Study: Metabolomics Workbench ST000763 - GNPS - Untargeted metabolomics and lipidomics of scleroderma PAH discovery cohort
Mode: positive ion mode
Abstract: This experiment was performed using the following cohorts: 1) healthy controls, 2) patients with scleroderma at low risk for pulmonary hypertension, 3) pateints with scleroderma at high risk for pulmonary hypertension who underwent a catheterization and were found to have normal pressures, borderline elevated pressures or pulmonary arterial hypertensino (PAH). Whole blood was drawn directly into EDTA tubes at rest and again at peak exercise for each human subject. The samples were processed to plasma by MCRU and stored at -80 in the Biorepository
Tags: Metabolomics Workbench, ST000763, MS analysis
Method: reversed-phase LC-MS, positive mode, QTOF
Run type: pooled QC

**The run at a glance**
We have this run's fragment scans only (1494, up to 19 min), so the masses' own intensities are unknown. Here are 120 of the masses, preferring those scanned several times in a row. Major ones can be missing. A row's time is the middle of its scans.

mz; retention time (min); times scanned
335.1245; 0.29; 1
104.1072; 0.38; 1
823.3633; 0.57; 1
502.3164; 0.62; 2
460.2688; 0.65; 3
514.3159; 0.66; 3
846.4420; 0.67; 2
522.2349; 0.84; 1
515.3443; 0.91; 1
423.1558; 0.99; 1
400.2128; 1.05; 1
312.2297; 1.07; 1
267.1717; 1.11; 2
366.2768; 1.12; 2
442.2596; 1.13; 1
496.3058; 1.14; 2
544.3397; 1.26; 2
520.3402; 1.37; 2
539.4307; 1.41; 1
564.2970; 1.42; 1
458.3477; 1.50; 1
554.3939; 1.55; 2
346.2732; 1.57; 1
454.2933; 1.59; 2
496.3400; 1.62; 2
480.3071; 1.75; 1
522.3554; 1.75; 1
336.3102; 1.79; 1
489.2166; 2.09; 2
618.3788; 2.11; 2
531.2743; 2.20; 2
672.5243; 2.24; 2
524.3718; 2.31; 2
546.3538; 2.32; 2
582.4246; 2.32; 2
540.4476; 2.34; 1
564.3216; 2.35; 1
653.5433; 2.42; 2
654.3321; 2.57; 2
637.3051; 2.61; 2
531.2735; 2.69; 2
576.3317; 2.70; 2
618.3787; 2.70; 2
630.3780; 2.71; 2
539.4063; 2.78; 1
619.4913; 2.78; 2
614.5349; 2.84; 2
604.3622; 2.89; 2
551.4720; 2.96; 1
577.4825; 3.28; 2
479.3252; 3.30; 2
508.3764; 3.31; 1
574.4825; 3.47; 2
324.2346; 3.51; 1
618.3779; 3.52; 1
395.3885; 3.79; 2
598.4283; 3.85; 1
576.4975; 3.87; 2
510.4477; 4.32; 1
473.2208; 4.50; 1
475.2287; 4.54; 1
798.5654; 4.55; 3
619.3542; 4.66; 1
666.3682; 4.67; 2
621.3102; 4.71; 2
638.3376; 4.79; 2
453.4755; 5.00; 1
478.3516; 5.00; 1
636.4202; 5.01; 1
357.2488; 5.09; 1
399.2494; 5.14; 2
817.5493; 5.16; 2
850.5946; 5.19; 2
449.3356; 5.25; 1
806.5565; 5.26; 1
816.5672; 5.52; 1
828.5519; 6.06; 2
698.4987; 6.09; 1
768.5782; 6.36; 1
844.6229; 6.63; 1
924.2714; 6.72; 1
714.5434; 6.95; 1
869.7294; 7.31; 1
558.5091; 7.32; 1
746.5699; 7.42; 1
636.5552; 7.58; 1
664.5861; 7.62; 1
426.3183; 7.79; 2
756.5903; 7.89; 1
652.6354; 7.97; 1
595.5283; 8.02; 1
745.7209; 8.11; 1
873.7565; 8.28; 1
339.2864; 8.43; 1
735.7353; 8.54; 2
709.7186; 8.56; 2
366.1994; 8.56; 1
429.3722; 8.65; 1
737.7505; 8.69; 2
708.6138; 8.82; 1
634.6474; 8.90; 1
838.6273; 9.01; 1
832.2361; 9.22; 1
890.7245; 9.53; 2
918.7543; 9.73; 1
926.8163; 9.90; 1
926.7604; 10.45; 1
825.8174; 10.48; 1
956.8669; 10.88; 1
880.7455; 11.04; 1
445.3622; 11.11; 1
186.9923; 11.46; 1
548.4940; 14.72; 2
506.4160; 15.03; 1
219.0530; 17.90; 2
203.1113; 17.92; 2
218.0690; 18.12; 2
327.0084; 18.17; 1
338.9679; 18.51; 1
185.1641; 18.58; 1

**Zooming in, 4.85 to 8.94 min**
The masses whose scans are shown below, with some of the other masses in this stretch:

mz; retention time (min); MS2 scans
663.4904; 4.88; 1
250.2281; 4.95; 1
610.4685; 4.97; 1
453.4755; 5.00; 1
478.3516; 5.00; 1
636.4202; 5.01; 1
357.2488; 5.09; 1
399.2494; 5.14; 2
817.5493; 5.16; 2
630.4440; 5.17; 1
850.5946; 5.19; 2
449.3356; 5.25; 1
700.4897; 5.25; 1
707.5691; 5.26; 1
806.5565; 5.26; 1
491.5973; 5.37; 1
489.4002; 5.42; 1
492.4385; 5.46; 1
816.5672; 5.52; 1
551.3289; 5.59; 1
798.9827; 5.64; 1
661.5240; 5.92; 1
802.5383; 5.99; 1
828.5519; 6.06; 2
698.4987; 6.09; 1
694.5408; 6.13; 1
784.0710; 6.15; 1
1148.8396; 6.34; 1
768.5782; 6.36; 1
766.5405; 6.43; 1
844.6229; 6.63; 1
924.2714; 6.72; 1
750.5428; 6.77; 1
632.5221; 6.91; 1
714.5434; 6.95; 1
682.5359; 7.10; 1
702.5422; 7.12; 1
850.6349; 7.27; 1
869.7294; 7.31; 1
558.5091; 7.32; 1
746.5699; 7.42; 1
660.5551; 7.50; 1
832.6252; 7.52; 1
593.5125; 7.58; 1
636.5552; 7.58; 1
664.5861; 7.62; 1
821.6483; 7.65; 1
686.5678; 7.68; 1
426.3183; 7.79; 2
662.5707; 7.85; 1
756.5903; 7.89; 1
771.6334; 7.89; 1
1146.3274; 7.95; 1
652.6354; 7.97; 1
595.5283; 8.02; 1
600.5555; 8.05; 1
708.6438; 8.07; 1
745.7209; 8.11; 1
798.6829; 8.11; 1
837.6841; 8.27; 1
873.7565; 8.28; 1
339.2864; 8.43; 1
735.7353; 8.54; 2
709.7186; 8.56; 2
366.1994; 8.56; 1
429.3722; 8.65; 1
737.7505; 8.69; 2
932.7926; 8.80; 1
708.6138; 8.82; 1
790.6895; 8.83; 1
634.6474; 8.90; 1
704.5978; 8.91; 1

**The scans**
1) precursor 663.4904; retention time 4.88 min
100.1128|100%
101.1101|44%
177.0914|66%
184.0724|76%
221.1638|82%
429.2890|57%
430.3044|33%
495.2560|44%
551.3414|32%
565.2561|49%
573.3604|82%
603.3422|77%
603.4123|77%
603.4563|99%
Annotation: Low-mass fragments fit 100.1128 C6H14N+.

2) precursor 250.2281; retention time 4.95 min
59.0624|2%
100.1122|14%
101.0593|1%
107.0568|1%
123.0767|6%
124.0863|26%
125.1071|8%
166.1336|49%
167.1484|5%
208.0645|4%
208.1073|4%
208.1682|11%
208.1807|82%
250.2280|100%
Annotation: Ion C15H28N3+, likely [M+H]+ of C15H27N3; structure open. Estimated probability 0.85.
Peak assignments: 100.1122 = C6H14N+ loss of C9H14N2; 124.0863 = C6H10N3+ loss of C9H18; 125.1071 = C7H13N2+ loss of C8H15N; 166.1336 = C9H16N3+ loss of C6H12; 208.1807 = C12H22N3+ loss of C3H6; 250.2280 = C15H28N3+ (precursor)

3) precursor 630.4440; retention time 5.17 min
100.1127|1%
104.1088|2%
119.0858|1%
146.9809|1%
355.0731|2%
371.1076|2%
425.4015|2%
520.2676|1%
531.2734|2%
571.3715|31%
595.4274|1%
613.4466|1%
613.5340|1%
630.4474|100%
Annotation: Neutral losses: C3H9N to 571.3715. Tentative formulas, best first: C30H64NO12+ 0.16.

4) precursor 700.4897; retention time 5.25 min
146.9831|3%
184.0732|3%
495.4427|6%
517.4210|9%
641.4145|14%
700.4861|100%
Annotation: A weak lead: PC 28:0, C36H72NO8P, [M+Na]+. Estimated probability 0.65.
Peak assignments: 495.4427 = C31H59O4+; 641.4145 = C33H63NaO8P+ loss of C3H9N; 700.4861 = C36H72NNaO8P+ (precursor)

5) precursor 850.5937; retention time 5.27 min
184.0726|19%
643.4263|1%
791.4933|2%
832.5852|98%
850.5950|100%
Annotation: Likely the lipid PC 40:6;O (C48H84NO9P, [M+H]+). Estimated probability 0.86.
Peak assignments: 184.0726 = C5H15NO4P+; 832.5852 = C48H83NO8P+ loss of H2O; 850.5950 = C48H85NO9P+ (precursor)

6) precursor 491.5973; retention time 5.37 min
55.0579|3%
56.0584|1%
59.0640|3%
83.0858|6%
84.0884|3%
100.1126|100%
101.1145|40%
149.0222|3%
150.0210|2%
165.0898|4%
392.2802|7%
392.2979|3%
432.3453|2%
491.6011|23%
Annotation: Low-mass fragments fit 100.1126 C6H14N+, 83.0858 C6H11+.

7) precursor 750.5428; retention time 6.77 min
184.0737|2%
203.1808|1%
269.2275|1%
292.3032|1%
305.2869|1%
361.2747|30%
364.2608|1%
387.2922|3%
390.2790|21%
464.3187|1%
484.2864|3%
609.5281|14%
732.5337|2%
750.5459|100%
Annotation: The ion is C43H77NO7P+. Estimated probability 0.99. Likely class: Glycerophospholipids.
Peak assignments: 184.0737 = C5H15NO4P+; 203.1808 = C15H23+; 361.2747 = C23H37O3+; 364.2608 = C18H39NO4P+; 609.5281 = C41H69O3+ loss of C2H8NO4P; 732.5337 = C43H75NO6P+ loss of H2O; 750.5459 = C43H77NO7P+ (precursor)

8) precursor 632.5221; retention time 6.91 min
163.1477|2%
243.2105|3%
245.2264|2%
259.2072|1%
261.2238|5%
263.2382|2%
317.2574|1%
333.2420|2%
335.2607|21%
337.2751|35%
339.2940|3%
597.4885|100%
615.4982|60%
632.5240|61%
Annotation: The ion is C39H70NO5+. Estimated probability 1.00.
Peak assignments: 335.2607 = C24H33N+•; 337.2751 = C21H37O3+; 597.4885 = C39H65O4+ loss of H2O + NH3; 615.4982 = C39H67O5+ loss of NH3; 632.5240 = C39H70NO5+ (precursor)

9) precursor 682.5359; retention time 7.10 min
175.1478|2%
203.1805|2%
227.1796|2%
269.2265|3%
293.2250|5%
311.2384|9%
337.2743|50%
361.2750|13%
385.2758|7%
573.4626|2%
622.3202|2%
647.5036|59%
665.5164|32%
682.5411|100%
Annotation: Ion formula probably C43H72NO5+.
Peak assignments: 269.2265 = C20H29+; 311.2384 = C22H31O+; 337.2743 = C21H37O3+; 361.2750 = C23H37O3+; 385.2758 = C25H37O3+; 647.5036 = C43H67O4+ loss of H2O + NH3; 665.5164 = C43H69O5+ loss of NH3; 682.5411 = C43H72NO5+ (precursor)

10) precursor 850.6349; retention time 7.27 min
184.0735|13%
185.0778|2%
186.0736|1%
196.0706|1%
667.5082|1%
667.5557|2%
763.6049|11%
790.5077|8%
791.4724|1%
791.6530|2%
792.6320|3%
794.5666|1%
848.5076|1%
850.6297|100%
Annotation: Precursor ion composition C49H89NO8P+; no structure assigned.
Peak assignments: 184.0735 = C5H15NO4P+; 667.5082 = C39H72O6P+ loss of C10H17NO2; 794.5666 = C45H81NO8P+ loss of C4H8; 850.6297 = C49H89NO8P+ (precursor)

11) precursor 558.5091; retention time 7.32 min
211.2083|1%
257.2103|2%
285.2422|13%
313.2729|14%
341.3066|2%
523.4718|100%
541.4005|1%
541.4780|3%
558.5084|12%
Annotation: Ion formula probably C33H68NO5+.
Peak assignments: 285.2422 = C17H33O3+; 313.2729 = C19H37O3+; 523.4718 = C33H63O4+ loss of H2O + NH3; 558.5084 = C33H68NO5+ (precursor)

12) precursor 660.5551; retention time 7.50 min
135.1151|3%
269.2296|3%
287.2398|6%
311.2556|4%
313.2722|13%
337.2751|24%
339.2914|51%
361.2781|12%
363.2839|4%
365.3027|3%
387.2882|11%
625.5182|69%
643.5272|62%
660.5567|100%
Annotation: The ion is C41H74NO5+. Estimated probability 1.00.
Peak assignments: 337.2751 = C21H37O3+; 339.2914 = C21H39O3+; 361.2781 = C26H35N+•; 387.2882 = C25H39O3+; 625.5182 = C41H69O4+ loss of H2O + NH3; 643.5272 = C41H71O5+ loss of NH3; 660.5567 = C41H74NO5+ (precursor)

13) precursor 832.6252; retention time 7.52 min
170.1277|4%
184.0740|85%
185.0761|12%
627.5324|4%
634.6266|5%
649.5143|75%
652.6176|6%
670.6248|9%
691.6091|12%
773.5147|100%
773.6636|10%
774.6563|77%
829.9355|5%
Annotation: The ion is best explained as C49H87NO7P+.
Peak assignments: 184.0740 = C5H15NO4P+; 627.5324 = C41H71O4+; 649.5143 = C36H74O7P+ loss of C13H13N

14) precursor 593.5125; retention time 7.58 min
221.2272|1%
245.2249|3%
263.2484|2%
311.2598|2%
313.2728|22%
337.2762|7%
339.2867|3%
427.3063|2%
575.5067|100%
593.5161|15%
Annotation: Ion C37H69O5+, likely [M+H]+ of C37H68O5; structure open. Estimated probability 1.00. Likely class: Glycerolipids.
Peak assignments: 313.2728 = C19H37O3+; 337.2762 = C21H37O3+; 575.5067 = C37H67O4+ loss of H2O; 593.5161 = C37H69O5+ (precursor)

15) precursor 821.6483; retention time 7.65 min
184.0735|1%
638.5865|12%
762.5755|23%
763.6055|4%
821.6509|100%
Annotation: Ion C46H91N2NaO6P+, likely [M+Na]+ of C46H91N2O6P; structure open. Estimated probability 0.99.
Peak assignments: 762.5755 = C43H82NNaO6P+ loss of C3H9N; 821.6509 = C46H91N2NaO6P+ (precursor)

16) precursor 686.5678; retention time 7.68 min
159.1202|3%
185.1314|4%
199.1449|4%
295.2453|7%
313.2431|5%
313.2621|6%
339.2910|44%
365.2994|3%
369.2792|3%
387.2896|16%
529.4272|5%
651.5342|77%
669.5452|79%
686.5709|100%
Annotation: Ion C43H76NO5+, likely [M+NH4]+ of C43H72O5; structure open. Estimated probability 0.97.
Peak assignments: 339.2910 = C21H39O3+; 387.2896 = C25H39O3+; 529.4272 = C34H57O4+ loss of C9H19NO; 651.5342 = C43H71O4+ loss of H2O + NH3; 669.5452 = C43H73O5+ loss of NH3; 686.5709 = C43H76NO5+ (precursor)

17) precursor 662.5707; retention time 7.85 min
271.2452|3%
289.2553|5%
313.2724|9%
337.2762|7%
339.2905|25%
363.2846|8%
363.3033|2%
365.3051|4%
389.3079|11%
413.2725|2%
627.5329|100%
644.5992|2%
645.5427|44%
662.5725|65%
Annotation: Ion C41H76NO5+, likely [M+NH4]+ of C41H72O5; structure open. Estimated probability 0.99.
Peak assignments: 313.2724 = C19H37O3+; 339.2905 = C21H39O3+; 365.3051 = C23H41O3+; 389.3079 = C25H41O3+; 627.5329 = C41H71O4+ loss of H2O + NH3; 645.5427 = C41H73O5+ loss of NH3; 662.5725 = C41H76NO5+ (precursor)

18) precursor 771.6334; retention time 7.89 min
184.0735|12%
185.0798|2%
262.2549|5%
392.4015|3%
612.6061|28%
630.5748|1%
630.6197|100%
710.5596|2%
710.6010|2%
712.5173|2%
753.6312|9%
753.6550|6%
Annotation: The ion is C44H88N2O6P+. Estimated probability 0.99.
Peak assignments: 184.0735 = C5H15NO4P+; 262.2549 = C18H32N+; 630.6197 = C42H80NO2+ loss of C2H8NO4P; 753.6312 = C44H86N2O5P+ loss of H2O

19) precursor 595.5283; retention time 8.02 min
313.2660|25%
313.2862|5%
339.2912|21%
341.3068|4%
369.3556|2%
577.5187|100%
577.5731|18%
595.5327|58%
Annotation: Ion C37H71O5+, likely [M+H]+ of C37H70O5; structure open. Estimated probability 0.94.
Peak assignments: 339.2912 = C21H39O3+; 577.5187 = C37H69O4+ loss of H2O; 595.5327 = C37H71O5+ (precursor)

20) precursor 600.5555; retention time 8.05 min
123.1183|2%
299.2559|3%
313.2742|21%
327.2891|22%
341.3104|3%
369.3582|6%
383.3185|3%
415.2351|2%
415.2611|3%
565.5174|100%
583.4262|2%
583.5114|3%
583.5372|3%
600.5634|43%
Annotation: Lipid: DG 16:0_17:0 (C36H70O5, [M+NH4]+).
Peak assignments: 313.2742 = C19H37O3+; 327.2891 = C20H39O3+; 565.5174 = C36H69O4+ loss of H2O + NH3; 600.5634 = C36H74NO5+ (precursor)

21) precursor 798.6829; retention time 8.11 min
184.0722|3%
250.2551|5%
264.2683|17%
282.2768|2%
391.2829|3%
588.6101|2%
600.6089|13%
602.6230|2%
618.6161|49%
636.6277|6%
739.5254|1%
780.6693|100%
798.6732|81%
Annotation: Formula only (level 4): C47H91NO8, [M+H]+.
Peak assignments: 264.2683 = C18H34N+; 600.6089 = C41H78NO+ loss of C6H14O7; 618.6161 = C41H80NO2+ loss of C6H12O6; 636.6277 = C41H82NO3+ loss of C6H10O5; 780.6693 = C47H90NO7+ loss of H2O

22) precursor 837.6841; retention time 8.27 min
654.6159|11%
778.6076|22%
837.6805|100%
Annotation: Likely the lipid SM 42:1;O2 (C47H95N2O6P, [M+Na]+). Estimated probability 0.86.
Peak assignments: 778.6076 = C44H86NNaO6P+ loss of C3H9N; 837.6805 = C47H95N2NaO6P+ (precursor)

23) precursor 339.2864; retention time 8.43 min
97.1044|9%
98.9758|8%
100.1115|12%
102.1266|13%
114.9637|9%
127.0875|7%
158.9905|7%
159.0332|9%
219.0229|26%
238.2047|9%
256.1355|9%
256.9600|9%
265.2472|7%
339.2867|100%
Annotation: Low-mass fragments fit 127.0875 C6H11N2O+, 100.1115 C6H14N+.

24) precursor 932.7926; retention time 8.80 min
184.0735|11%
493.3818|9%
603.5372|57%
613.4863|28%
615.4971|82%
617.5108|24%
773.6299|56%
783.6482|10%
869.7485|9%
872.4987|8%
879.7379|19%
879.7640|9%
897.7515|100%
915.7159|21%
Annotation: Ion formula probably C57H106NO8+.
Peak assignments: 493.3818 = C37H49+; 603.5372 = C39H71O4+; 615.4971 = C39H67O5+; 773.6299 = C48H85O7+ loss of C9H21NO; 879.7640 = C54H103O8+ loss of C3H3N; 897.7515 = C57H101O7+ loss of H2O + NH3

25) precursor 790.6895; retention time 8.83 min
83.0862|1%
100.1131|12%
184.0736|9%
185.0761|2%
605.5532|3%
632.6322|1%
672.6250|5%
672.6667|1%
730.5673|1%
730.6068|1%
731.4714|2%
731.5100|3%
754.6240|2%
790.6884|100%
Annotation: Low-mass fragments fit 100.1131 C6H14N+, 83.0862 C6H11+.

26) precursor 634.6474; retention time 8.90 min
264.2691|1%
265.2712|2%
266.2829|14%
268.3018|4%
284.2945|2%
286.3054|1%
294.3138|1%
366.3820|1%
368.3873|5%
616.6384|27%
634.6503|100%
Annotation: The ion is C42H84NO2+. Estimated probability 1.00.
Peak assignments: 264.2691 = C18H34N+; 268.3018 = C18H38N+; 284.2945 = C18H38NO+; 368.3873 = C24H50NO+; 616.6384 = C42H82NO+ loss of H2O; 634.6503 = C42H84NO2+ (precursor)

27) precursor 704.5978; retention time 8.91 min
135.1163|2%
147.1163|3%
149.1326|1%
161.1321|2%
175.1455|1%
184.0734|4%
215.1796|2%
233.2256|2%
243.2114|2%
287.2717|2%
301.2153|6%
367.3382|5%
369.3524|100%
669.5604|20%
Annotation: Lipid CE 20:5;O (C47H74O3, [M+NH4]+); chains and positions are not fixed. Estimated probability 0.94.
Peak assignments: 301.2153 = C20H29O2+; 367.3382 = C27H43+; 369.3524 = C27H45+; 669.5604 = C47H73O2+ loss of H2O + NH3

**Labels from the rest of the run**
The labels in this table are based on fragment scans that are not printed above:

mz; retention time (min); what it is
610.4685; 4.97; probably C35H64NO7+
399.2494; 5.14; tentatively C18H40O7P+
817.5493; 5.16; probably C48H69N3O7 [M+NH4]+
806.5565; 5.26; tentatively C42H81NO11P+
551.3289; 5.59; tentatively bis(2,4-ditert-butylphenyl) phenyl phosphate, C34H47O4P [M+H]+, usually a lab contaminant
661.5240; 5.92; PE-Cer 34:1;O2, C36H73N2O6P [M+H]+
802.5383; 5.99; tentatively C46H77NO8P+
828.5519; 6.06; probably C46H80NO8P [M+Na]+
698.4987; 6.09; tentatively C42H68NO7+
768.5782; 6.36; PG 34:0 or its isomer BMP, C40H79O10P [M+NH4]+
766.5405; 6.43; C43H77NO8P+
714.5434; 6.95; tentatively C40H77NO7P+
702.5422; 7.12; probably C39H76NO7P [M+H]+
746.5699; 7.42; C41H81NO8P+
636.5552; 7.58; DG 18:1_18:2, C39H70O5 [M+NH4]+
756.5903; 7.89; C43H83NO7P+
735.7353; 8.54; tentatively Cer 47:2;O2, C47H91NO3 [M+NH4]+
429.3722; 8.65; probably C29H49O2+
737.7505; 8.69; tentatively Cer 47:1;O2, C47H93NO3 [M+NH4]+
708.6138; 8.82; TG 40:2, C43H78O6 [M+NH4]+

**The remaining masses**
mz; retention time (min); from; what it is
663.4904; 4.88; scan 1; unknown
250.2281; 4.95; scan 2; probably C15H27N3 [M+H]+
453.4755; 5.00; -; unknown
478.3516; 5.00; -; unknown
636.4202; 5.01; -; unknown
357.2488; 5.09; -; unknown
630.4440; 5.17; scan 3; unknown
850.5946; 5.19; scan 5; likely PC 40:6;O, C48H84NO9P [M+H]+
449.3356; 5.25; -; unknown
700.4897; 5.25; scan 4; tentatively PC 28:0, C36H72NO8P [M+Na]+
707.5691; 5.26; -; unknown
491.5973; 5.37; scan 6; unknown
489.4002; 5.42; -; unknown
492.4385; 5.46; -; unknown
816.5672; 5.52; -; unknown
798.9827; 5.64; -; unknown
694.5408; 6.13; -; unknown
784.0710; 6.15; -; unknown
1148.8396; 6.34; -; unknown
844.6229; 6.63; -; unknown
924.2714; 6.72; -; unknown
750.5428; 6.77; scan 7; C43H77NO7P+
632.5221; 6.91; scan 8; C39H70NO5+
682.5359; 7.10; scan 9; tentatively C43H72NO5+
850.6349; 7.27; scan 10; C49H89NO8P+
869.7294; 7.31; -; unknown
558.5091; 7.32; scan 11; tentatively C33H68NO5+
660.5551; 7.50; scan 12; C41H74NO5+
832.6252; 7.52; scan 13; C49H87NO7P+
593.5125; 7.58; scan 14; probably C37H68O5 [M+H]+
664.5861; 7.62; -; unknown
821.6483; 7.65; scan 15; probably C46H91N2O6P [M+Na]+
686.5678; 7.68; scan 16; probably C43H72O5 [M+NH4]+
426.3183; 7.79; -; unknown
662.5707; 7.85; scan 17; probably C41H72O5 [M+NH4]+
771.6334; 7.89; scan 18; C44H88N2O6P+
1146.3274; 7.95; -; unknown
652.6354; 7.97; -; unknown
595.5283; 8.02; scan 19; probably C37H70O5 [M+H]+
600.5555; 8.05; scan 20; DG 16:0_17:0, C36H70O5 [M+NH4]+
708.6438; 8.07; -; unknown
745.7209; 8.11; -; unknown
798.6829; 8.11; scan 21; probably C47H91NO8 [M+H]+
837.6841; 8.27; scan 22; likely SM 42:1;O2, C47H95N2O6P [M+Na]+
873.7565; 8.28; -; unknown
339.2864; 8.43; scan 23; unknown
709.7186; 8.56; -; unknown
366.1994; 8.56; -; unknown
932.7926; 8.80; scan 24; tentatively C57H106NO8+
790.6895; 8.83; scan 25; unknown
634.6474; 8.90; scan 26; C42H84NO2+
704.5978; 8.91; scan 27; CE 20:5;O, C47H74O3 [M+NH4]+